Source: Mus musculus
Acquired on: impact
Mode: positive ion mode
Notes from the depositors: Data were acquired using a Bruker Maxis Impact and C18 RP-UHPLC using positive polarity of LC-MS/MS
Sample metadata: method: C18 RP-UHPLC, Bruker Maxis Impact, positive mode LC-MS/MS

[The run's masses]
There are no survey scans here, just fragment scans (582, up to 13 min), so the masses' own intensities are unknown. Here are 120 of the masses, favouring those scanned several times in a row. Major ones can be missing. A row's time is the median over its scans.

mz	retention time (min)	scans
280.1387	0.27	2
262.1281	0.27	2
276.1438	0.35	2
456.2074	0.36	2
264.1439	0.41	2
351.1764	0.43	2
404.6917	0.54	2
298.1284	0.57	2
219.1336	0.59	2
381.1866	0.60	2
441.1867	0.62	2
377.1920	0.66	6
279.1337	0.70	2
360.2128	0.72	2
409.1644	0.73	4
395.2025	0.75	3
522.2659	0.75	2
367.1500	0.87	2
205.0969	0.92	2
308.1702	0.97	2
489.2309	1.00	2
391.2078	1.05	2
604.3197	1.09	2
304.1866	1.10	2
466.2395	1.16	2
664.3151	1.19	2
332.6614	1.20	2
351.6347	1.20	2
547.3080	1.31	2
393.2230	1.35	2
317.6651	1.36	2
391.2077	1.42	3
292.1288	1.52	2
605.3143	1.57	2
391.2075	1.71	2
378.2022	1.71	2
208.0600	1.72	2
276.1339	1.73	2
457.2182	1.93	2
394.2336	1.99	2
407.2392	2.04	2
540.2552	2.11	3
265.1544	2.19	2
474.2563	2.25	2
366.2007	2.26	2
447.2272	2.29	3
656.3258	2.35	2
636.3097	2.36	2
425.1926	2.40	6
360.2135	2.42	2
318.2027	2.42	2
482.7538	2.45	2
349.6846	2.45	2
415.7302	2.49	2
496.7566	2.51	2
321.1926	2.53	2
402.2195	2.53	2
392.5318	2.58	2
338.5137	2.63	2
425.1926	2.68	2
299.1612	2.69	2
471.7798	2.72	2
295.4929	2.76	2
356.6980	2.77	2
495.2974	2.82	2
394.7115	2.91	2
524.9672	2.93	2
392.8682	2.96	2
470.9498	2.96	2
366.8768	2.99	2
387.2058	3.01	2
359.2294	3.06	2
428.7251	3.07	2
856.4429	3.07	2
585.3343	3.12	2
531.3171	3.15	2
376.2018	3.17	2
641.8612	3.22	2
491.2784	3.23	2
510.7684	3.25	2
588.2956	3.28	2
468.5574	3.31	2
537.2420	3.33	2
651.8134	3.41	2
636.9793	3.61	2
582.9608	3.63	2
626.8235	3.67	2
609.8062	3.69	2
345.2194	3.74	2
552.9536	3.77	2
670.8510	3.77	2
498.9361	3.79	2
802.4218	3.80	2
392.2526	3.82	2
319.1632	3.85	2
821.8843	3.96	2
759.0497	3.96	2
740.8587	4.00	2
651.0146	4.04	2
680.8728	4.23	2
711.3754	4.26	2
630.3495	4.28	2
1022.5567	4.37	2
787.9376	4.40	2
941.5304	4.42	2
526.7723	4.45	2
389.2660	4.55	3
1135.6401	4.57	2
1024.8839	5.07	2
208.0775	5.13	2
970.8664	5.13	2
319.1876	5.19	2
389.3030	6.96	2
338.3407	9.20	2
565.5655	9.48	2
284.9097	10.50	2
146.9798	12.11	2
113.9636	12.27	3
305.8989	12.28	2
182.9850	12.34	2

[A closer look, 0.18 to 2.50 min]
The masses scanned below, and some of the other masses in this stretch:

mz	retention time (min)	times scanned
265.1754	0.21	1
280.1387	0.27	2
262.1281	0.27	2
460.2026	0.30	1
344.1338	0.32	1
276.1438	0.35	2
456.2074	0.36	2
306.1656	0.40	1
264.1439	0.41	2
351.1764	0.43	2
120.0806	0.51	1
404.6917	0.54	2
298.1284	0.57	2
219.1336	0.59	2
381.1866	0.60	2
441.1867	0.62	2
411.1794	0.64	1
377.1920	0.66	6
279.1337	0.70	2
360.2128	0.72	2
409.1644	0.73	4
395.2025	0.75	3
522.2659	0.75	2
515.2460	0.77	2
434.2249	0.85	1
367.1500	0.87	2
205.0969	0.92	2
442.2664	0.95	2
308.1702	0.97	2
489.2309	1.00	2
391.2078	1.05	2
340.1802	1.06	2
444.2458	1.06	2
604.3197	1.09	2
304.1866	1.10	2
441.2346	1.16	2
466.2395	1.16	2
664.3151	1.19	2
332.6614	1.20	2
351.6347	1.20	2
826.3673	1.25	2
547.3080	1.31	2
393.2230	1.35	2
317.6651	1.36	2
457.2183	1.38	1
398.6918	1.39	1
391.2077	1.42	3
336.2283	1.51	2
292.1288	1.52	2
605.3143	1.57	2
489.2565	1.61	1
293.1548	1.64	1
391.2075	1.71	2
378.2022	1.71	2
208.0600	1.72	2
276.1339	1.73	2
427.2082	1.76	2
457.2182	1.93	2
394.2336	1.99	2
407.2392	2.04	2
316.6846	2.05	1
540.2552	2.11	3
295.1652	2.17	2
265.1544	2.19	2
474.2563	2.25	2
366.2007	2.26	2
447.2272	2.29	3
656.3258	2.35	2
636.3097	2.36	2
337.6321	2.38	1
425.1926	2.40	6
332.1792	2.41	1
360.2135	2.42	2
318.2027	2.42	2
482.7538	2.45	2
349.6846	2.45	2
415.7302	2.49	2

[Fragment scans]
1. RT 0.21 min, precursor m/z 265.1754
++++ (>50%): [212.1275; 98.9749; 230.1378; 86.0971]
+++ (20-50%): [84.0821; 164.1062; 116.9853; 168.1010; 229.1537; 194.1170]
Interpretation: C11H25N2O5+; most likely C11H24N2O5 as [M+H]+. No structure assigned.
Structure candidates for C11H24N2O5 [M+H]+, most likely first: NCCCCCNC(C=O)C(O)C(O)C(O)CO (in silico), p=0.05 | NCCCCCNCC(=O)C(O)C(O)C(O)CO (in silico), p=0.04 | NCCCCCNC1C(O)OC(CO)C(O)C1O (in silico), p=0.03 | other, p=0.88
Fragment ions: 230.1378 C11H20NO4+ | 229.1537 C11H21N2O3+ | 212.1275 C11H18NO3+ | 194.1170 C11H16NO2+ | 168.1010 C9H14NO2+ | 164.1062 C10H14NO+ | 86.0971 C5H12N+

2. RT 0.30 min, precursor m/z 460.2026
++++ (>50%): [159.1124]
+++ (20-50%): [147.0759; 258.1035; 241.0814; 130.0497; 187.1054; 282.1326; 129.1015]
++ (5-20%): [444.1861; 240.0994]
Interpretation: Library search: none. Formula: undetermined. Fragments with one fitting formula: 130.0497 C5H8NO3+.

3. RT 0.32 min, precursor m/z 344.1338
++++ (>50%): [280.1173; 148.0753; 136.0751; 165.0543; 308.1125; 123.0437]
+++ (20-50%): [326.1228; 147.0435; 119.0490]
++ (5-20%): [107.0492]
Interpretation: Likely N-Fructosyl tyrosine, O=C(O)C(Cc1ccc(O)cc1)NCC1(O)OC(CO)C(O)C1O or a close isomer (C15H21NO8, [M+H]+). Likely class: Carboxylic acids and derivatives.
Structure candidates for C15H21NO8 [M+H]+, most likely first: N-(1-deoxy-fructopyranos-1-yl)-tyrosine betaine, O=C(O)C(Cc1ccc(O)cc1)NCC1(O)OCC(O)C(O)C1O, p=0.16 | N-Fructosyl tyrosine, O=C(O)C(Cc1ccc(O)cc1)NCC1(O)OC(CO)C(O)C1O, p=0.16 | O=C(O)C(Cc1ccc(O)cc1)NCC(=O)C(O)C(O)C(O)CO, p=0.04 | other, p=0.64
Fragment ions: 326.1228 C15H20NO7+ | 308.1125 C15H18NO6+ | 280.1173 C14H18NO5+ | 165.0543 C9H9O3+ | 148.0753 C9H10NO+ | 147.0435 C9H7O2+ | 136.0751 C8H10NO+ | 123.0437 C7H7O2+ | 119.0490 C8H7O+ | 107.0492 C7H7O+

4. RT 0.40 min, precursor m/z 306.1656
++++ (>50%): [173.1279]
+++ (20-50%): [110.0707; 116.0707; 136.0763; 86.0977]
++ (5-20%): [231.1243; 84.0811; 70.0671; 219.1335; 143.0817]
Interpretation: [M+H]+ of C12H23N3O6; a weak lead is Ser-Thr-Val, CC(C)C(NC(=O)C(NC(=O)C(N)CO)C(C)O)C(=O)O or something close to it.
Structure candidates for C12H23N3O6 [M+H]+, most likely first: Ser-Thr-Val, CC(C)C(NC(=O)C(NC(=O)C(N)CO)C(C)O)C(=O)O, p=0.41 | other, p=0.59
Fragment ions: 219.1335 C9H19N2O4+ | 173.1279 C8H17N2O2+ | 143.0817 C6H11N2O2+ | 136.0763 C8H10NO+ | 116.0707 C5H10NO2+ | 110.0707 C5H8N3+ | 84.0811 C5H10N+

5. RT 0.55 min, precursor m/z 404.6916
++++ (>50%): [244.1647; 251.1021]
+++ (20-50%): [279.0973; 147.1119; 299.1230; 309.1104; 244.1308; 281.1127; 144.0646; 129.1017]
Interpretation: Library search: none. Formula: undetermined.

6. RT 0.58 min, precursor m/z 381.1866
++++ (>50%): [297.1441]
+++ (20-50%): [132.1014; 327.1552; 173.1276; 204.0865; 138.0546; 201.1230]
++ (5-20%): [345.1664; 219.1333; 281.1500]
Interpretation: C15H29N2O9+; most likely C15H28N2O9 as [M+H]+. No structure assigned.
Fragment ions: 345.1664 C15H25N2O7+ | 327.1552 C15H23N2O6+ | 297.1441 C14H21N2O5+ | 281.1500 C14H21N2O4+ | 219.1333 C9H19N2O4+ | 204.0865 C8H14NO5+ | 201.1230 C9H17N2O3+ | 173.1276 C8H17N2O2+ | 138.0546 C7H8NO2+ | 132.1014 C6H14NO2+

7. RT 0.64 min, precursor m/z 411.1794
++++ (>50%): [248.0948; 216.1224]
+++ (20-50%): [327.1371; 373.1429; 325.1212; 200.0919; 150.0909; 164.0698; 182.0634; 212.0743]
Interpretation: C16H31N2O8S+; most likely C16H30N2O8S as [M+H]+. No structure assigned. A better scan would help confirm this.
Structure candidates for C16H30N2O8S [M+H]+, most likely first: CSCCC(NC(=O)C(NCC(=O)C(O)C(O)C(O)CO)C(C)C)C(=O)O (in silico), p=0.07 | CSCCC(NC(=O)C(NCC1(O)OCC(O)C(O)C1O)C(C)C)C(=O)O (in silico), p=0.03 | other, p=0.90
Fragment ions: 327.1371 C15H23N2O4S+ | 325.1212 C15H21N2O4S+ | 248.0948 C10H18NO4S+ | 216.1224 C10H18NO4+ | 200.0919 C9H14NO4+ | 182.0634 C9H12NOS+ | 164.0698 C9H10NO2+ | 150.0909 C9H12NO+

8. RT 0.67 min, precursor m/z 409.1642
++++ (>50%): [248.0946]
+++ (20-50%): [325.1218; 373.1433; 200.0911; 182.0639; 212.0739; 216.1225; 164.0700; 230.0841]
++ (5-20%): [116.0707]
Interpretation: Ion formula probably C16H29N2O8S+.
Structure candidates for C16H28N2O8S [M+H]+, most likely first: CSCCC(NCC(=O)C(O)C(O)C(O)CO)C(=O)N1CCCC1C(=O)O (in silico), p=0.15 | other, p=0.85
Fragment ions: 373.1433 C16H25N2O6S+ | 325.1218 C15H21N2O4S+ | 248.0946 C10H18NO4S+ | 230.0841 C10H16NO3S+ | 216.1225 C10H18NO4+ | 200.0911 C9H14NO4+ | 164.0700 C9H10NO2+ | 116.0707 C5H10NO2+

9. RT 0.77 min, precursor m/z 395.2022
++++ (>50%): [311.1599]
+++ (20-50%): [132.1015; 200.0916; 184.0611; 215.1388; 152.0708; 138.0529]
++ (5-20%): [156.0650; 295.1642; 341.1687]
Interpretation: C16H31N2O9+; most likely C16H30N2O9 as [M+H]+. No structure assigned. Likely class: Carboxylic acids and derivatives.
Fragment ions: 341.1687 C16H25N2O6+ | 311.1599 C15H23N2O5+ | 295.1642 C15H23N2O4+ | 215.1388 C10H19N2O3+ | 200.0916 C9H14NO4+ | 184.0611 C8H10NO4+ | 156.0650 C7H10NO3+ | 152.0708 C8H10NO2+ | 132.1015 C6H14NO2+

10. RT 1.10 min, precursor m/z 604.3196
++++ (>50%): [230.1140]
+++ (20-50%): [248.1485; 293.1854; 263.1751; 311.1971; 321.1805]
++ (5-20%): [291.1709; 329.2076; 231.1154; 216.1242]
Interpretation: C26H46N5O11+; most likely C26H45N5O11 as [M+H]+. No structure assigned.
Fragment ions: 321.1805 C17H25N2O4+ | 293.1854 C16H25N2O3+ | 263.1751 C15H23N2O2+ | 216.1242 C11H14N5+

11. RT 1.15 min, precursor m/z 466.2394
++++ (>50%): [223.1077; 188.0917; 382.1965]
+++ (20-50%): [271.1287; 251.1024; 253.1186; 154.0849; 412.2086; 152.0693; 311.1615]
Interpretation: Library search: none. Formula: undetermined. Mass differences fit 3 H2O to 412.2086.

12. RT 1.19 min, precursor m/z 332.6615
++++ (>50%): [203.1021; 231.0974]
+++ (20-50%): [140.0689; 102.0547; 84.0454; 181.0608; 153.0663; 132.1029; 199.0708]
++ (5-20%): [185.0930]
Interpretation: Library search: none. Formula: undetermined. Fragments with one fitting formula: 102.0547 C4H8NO2+, 84.0454 C4H6NO+. Often a marker: 84.0454 (glutamate or glutamine fragment); isomers are possible.

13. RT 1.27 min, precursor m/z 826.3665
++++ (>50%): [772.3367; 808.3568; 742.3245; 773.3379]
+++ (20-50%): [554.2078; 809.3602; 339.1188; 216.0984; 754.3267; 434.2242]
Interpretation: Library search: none. Formula: undetermined. Mass differences fit H2O to 808.3568, 3 H2O to 772.3367.

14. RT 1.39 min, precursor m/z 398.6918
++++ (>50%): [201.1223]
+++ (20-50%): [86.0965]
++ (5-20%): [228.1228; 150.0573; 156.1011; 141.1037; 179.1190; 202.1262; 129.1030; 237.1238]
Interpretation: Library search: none. Formula: undetermined. Fragments with one fitting formula: 129.1030 C6H13N2O+, 86.0965 C5H12N+. Often a marker: 86.0965 (leucine or isoleucine immonium); isomers are possible.

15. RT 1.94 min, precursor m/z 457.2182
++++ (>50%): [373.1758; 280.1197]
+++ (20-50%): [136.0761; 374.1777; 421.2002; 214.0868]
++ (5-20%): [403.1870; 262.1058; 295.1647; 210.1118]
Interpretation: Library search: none. Formula: undetermined. Mass differences fit 2 H2O to 421.2002, 3 H2O to 403.1870, C6H10O5 to 295.1647. Fragments with one fitting formula: 136.0761 C8H10NO+. Often a marker: 136.0761 (tyrosine immonium); isomers are possible.

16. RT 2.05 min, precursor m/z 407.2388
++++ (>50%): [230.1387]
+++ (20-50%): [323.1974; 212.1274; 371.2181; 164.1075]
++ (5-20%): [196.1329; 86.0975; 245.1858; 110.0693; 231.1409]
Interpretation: Ion formula probably C18H35N2O8+. A better scan would help confirm this.
Fragment ions: 371.2181 C18H31N2O6+ | 323.1974 C17H27N2O4+ | 245.1858 C12H25N2O3+ | 230.1387 C11H20NO4+ | 212.1274 C11H18NO3+ | 196.1329 C11H18NO2+ | 164.1075 C10H14NO+

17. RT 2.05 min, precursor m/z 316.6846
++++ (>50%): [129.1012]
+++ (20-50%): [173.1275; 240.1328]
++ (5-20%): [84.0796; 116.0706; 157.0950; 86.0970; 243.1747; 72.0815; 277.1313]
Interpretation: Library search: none. Formula: undetermined. Fragments with one fitting formula: 116.0706 C5H10NO2+, 86.0970 C5H12N+, 84.0796 C5H10N+, 72.0815 C4H10N+.

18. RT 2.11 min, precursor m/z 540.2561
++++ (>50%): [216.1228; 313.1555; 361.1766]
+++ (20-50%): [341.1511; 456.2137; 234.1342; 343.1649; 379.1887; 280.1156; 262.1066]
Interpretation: C25H38N3O10+; most likely C25H37N3O10 as [M+H]+. No structure assigned.
Structure candidates for C25H37N3O10 [M+H]+, most likely first: CC(C)C(NCC(=O)C(O)C(O)C(O)CO)C(=O)NC(Cc1ccc(O)cc1)C(=O)N1CCCC1C(=O)O (in silico), p=0.17 | CC(C)C(NC(=O)C(Cc1ccc(O)cc1)NCC(=O)C(O)C(O)C(O)CO)C(=O)N1CCCC1C(=O)O (in silico), p=0.04 | other, p=0.79
Fragment ions: 456.2137 C24H30N3O6+ | 379.1887 C24H27O4+ | 343.1649 C19H23N2O4+ | 280.1156 C14H18NO5+ | 262.1066 C14H16NO4+ | 234.1342 C10H20NO5+ | 216.1228 C10H18NO4+

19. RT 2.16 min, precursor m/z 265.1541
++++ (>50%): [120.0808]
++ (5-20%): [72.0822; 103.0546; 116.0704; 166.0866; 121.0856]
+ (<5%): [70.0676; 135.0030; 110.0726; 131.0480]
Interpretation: Likely Phenylalanylvaline, CC(C)C(NC(=O)C(N)Cc1ccccc1)C(=O)O or a close isomer (C14H20N2O3, [M+H]+).
Fragment ions: 166.0866 C9H12NO2+ | 120.0808 C8H10N+ | 116.0704 C5H10NO2+ | 103.0546 C8H7+

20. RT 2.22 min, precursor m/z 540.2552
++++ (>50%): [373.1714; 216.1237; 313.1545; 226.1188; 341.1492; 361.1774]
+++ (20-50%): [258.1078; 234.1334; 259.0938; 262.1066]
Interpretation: C25H38N3O10+; most likely C25H37N3O10 as [M+H]+. No structure assigned.
Structure candidates for C25H37N3O10 [M+H]+, most likely first: CC(C)C(NCC(=O)C(O)C(O)C(O)CO)C(=O)NC(Cc1ccc(O)cc1)C(=O)N1CCCC1C(=O)O (in silico), p=0.17 | CC(C)C(NC(=O)C(Cc1ccc(O)cc1)NCC(=O)C(O)C(O)C(O)CO)C(=O)N1CCCC1C(=O)O (in silico), p=0.04 | other, p=0.79
Fragment ions: 313.1545 C18H21N2O3+ | 262.1066 C14H16NO4+ | 258.1078 C10H16N3O5+ | 234.1334 C10H20NO5+ | 226.1188 C10H16N3O3+ | 216.1237 C10H18NO4+

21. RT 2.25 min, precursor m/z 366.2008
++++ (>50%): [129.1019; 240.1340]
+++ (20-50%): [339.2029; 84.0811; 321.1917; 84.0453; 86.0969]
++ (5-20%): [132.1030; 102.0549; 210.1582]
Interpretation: Ion formula probably C18H28N3O5+. The call may need more than this one scan.
Fragment ions: 240.1340 C11H18N3O3+ | 210.1582 C11H20N3O+ | 129.1019 C6H13N2O+ | 102.0549 C4H8NO2+ | 86.0969 C5H12N+ | 84.0811 C5H10N+ | 84.0453 C4H6NO+

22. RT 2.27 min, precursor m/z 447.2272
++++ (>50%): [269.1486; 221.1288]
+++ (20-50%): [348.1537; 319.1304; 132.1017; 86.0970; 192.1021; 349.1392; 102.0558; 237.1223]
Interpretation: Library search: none. Formula: undetermined. Fragments with one fitting formula: 102.0558 C4H8NO2+, 86.0970 C5H12N+. Often a marker: 86.0970 (leucine or isoleucine immonium); isomers are possible.

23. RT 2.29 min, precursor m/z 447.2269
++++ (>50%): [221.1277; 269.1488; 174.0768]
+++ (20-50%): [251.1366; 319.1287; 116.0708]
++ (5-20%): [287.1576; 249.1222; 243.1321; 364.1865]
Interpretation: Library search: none. Formula: undetermined. Fragments with one fitting formula: 116.0708 C5H10NO2+.

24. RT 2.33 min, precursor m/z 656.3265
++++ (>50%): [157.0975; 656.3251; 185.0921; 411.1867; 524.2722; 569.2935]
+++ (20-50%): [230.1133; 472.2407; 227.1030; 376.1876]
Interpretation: [M+H]+ of C28H45N7O11; a weak lead is CCC(C)C(NC(=O)C(CCC(=O)O)NC(=O)C1CCCN1C(=O)C1CCCN1C(=O)C(N)CO)C(=O)NC(CC(N)=O)C(=O)O or something close to it.
Structure candidates for C28H45N7O11 [M+H]+, most likely first: CCC(C)C(NC(=O)C(CCC(=O)O)NC(=O)C1CCCN1C(=O)C1CCCN1C(=O)C(N)CO)C(=O)NC(CC(N)=O)C(=O)O, p=0.28 | other, p=0.72
Fragment ions: 656.3251 C28H46N7O11+ (precursor) | 376.1876 C19H26N3O5+ | 185.0921 C8H13N2O3+ | 157.0975 C7H13N2O2+

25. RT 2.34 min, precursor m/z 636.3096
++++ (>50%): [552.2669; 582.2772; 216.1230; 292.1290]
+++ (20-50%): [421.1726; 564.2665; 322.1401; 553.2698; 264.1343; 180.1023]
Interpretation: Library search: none. Candidate ion formulas, none certain: C31H46N3O11+ 0.16. Mass differences fit 3 H2O to 582.2772.

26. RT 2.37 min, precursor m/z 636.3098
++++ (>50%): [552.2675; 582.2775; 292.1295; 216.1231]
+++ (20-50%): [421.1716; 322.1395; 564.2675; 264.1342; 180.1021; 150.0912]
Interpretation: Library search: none. Candidate ion formulas, none certain: C31H46N3O11+ 0.16. Mass differences fit 3 H2O to 582.2775.

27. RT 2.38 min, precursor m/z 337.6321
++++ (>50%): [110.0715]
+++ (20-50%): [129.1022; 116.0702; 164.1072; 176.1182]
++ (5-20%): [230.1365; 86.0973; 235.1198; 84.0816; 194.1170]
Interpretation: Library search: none. Formula: undetermined. Fragments with one fitting formula: 116.0702 C5H10NO2+, 86.0973 C5H12N+, 84.0816 C5H10N+. Often a marker: 86.0973 (leucine or isoleucine immonium), 84.0816 (lysine or pipecolate immonium); isomers are possible.

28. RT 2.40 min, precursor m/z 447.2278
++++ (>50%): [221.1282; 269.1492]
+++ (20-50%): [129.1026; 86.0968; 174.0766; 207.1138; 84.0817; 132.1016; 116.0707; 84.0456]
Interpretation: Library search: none. Candidate ion formulas, none certain: C24H35N2O4S+ 0.08. Fragments with one fitting formula: 129.1026 C6H13N2O+, 116.0707 C5H10NO2+, 86.0968 C5H12N+, 84.0817 C5H10N+. Often a marker: 86.0968 (leucine or isoleucine immonium), 84.0817 (lysine or pipecolate immonium); isomers are possible.

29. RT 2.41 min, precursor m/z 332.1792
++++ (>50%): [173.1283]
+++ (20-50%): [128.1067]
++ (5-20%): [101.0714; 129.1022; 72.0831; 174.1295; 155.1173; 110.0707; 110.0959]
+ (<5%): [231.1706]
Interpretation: C14H26N3O6+; most likely C14H25N3O6 as [M+H]+. No structure assigned. Likely class: Carboxylic acids and derivatives.
Structure candidates for C14H25N3O6 [M+H]+, most likely first: CC(C)C(NC(=O)C(N)C(C)O)C(=O)N1CC(O)CC1C(=O)O (in silico), p=0.15 | other, p=0.85
Fragment ions: 173.1283 C8H17N2O2+ | 155.1173 C8H15N2O+ | 129.1022 C6H13N2O+ | 128.1067 C7H14NO+ | 110.0959 C7H12N+ | 110.0707 C5H8N3+ | 101.0714 C4H9N2O+

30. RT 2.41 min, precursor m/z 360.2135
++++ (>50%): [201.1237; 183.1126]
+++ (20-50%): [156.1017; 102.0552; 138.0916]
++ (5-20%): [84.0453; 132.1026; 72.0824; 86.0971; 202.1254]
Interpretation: [M+H]+ of C16H29N3O6; a weak lead is Glu-Val-Leu, CC(C)CC(NC(=O)C(NC(=O)C(N)CCC(=O)O)C(C)C)C(=O)O or something close to it.
Structure candidates for C16H29N3O6 [M+H]+, most likely first: Glu-Val-Leu, CC(C)CC(NC(=O)C(NC(=O)C(N)CCC(=O)O)C(C)C)C(=O)O, p=0.32 | Glu-Val-Ile, CCC(C)C(NC(=O)C(NC(=O)C(N)CCC(=O)O)C(C)C)C(=O)O, p=0.11 | other, p=0.57
Fragment ions: 201.1237 C9H17N2O3+ | 183.1126 C9H15N2O2+ | 156.1017 C8H14NO2+ | 138.0916 C8H12NO+ | 132.1026 C6H14NO2+ | 102.0552 C4H8NO2+ | 86.0971 C5H12N+ | 84.0453 C4H6NO+

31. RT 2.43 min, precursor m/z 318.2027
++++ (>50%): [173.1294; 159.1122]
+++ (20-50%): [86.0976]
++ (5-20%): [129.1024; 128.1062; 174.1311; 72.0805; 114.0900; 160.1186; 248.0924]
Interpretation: Composition C14H28N3O5+; not identified further.

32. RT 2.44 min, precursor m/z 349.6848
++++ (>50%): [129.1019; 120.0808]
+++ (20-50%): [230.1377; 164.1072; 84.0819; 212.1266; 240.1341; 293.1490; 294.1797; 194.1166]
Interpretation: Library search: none. Formula: undetermined. Fragments with one fitting formula: 120.0808 C8H10N+. Often a marker: 120.0808 (phenylalanine immonium); isomers are possible.

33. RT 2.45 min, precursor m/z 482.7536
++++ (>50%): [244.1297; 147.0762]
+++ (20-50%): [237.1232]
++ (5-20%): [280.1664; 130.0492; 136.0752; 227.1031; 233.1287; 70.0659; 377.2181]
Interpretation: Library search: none. Formula: undetermined. Fragments with one fitting formula: 130.0492 C5H8NO3+, 70.0659 C4H8N+.

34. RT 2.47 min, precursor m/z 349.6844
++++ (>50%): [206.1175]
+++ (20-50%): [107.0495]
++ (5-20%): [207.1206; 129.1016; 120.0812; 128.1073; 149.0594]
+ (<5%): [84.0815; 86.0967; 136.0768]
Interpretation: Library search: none. Formula: undetermined. Fragments with one fitting formula: 128.1073 C7H14NO+, 120.0812 C8H10N+, 107.0495 C7H7O+.

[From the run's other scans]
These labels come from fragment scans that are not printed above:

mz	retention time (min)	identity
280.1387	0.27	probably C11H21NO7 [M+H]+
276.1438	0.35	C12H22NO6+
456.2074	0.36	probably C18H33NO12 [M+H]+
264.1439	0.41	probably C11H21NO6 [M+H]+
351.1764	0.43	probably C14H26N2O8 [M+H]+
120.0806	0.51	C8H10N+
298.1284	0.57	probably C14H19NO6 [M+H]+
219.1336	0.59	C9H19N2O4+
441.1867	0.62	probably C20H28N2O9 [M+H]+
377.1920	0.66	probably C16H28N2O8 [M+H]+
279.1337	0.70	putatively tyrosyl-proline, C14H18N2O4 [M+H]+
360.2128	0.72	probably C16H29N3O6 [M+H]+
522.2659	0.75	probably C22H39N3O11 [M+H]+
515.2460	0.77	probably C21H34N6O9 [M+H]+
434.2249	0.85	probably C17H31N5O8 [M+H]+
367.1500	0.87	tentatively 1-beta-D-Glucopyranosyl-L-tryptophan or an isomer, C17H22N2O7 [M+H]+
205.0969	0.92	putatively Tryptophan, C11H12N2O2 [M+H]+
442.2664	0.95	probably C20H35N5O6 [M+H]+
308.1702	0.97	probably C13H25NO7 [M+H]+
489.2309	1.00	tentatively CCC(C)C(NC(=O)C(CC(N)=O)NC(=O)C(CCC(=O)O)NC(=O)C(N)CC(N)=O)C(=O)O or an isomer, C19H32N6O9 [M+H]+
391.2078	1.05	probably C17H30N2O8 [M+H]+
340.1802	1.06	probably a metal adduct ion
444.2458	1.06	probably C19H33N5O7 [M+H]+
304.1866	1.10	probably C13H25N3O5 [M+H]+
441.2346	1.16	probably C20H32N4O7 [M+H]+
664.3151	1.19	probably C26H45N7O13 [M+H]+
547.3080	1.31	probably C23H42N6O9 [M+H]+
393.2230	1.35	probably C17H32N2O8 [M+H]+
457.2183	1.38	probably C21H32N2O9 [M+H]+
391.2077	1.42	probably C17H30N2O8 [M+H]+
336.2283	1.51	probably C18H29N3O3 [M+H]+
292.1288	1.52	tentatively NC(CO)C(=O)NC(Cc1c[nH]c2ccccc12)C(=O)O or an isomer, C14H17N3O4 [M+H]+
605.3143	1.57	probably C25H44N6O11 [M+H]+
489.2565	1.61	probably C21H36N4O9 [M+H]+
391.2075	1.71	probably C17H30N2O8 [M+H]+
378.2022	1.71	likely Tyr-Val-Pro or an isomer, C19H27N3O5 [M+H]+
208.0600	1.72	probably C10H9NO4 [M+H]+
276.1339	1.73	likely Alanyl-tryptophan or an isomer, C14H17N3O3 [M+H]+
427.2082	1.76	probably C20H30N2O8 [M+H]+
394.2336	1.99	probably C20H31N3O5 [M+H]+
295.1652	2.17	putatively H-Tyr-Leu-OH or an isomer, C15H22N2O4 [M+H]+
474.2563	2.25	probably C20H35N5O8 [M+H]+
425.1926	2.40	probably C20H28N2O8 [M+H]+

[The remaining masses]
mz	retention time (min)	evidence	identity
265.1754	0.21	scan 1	probably C11H24N2O5 [M+H]+
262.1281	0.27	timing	probably [M+H-H2O]+ of the molecule that gives 280.1387 (C11H21NO7)
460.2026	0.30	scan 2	unassigned
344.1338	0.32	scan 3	likely N-Fructosyl tyrosine or an isomer, C15H21NO8 [M+H]+
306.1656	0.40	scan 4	tentatively Ser-Thr-Val or an isomer, C12H23N3O6 [M+H]+
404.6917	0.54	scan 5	unassigned
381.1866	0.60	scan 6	probably C15H28N2O9 [M+H]+
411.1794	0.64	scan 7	probably C16H30N2O8S [M+H]+
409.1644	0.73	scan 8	tentatively C16H29N2O8S+
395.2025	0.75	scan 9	probably C16H30N2O9 [M+H]+
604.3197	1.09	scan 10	probably C26H45N5O11 [M+H]+
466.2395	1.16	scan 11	unassigned
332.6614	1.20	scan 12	unassigned
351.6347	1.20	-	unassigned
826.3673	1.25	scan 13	unassigned
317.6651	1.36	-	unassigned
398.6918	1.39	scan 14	unassigned
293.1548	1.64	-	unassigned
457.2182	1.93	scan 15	unassigned
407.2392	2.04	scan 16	tentatively C18H35N2O8+
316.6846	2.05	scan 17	unassigned
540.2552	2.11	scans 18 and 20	probably C25H37N3O10 [M+H]+
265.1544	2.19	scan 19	likely Phenylalanylvaline or an isomer, C14H20N2O3 [M+H]+
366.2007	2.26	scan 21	tentatively C18H28N3O5+
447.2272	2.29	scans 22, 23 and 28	unassigned
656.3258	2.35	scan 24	tentatively CCC(C)C(NC(=O)C(CCC(=O)O)NC(=O)C1CCCN1C(=O)C1CCCN1C(=O)C(N)CO)C(=O)NC(CC(N)=O)C(=O)O or an isomer, C28H45N7O11 [M+H]+
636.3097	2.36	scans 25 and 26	unassigned
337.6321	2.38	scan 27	unassigned
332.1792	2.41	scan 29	probably C14H25N3O6 [M+H]+
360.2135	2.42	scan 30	tentatively Glu-Val-Leu or an isomer, C16H29N3O6 [M+H]+
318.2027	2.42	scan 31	probably C14H28N3O5+
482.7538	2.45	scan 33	unassigned
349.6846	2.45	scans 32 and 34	unassigned
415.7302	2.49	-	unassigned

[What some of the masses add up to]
- At 0.27 min, 2 masses probably come from one molecule, C11H21NO7: 280.1387 [M+H]+ and 262.1281 [M+H-H2O]+.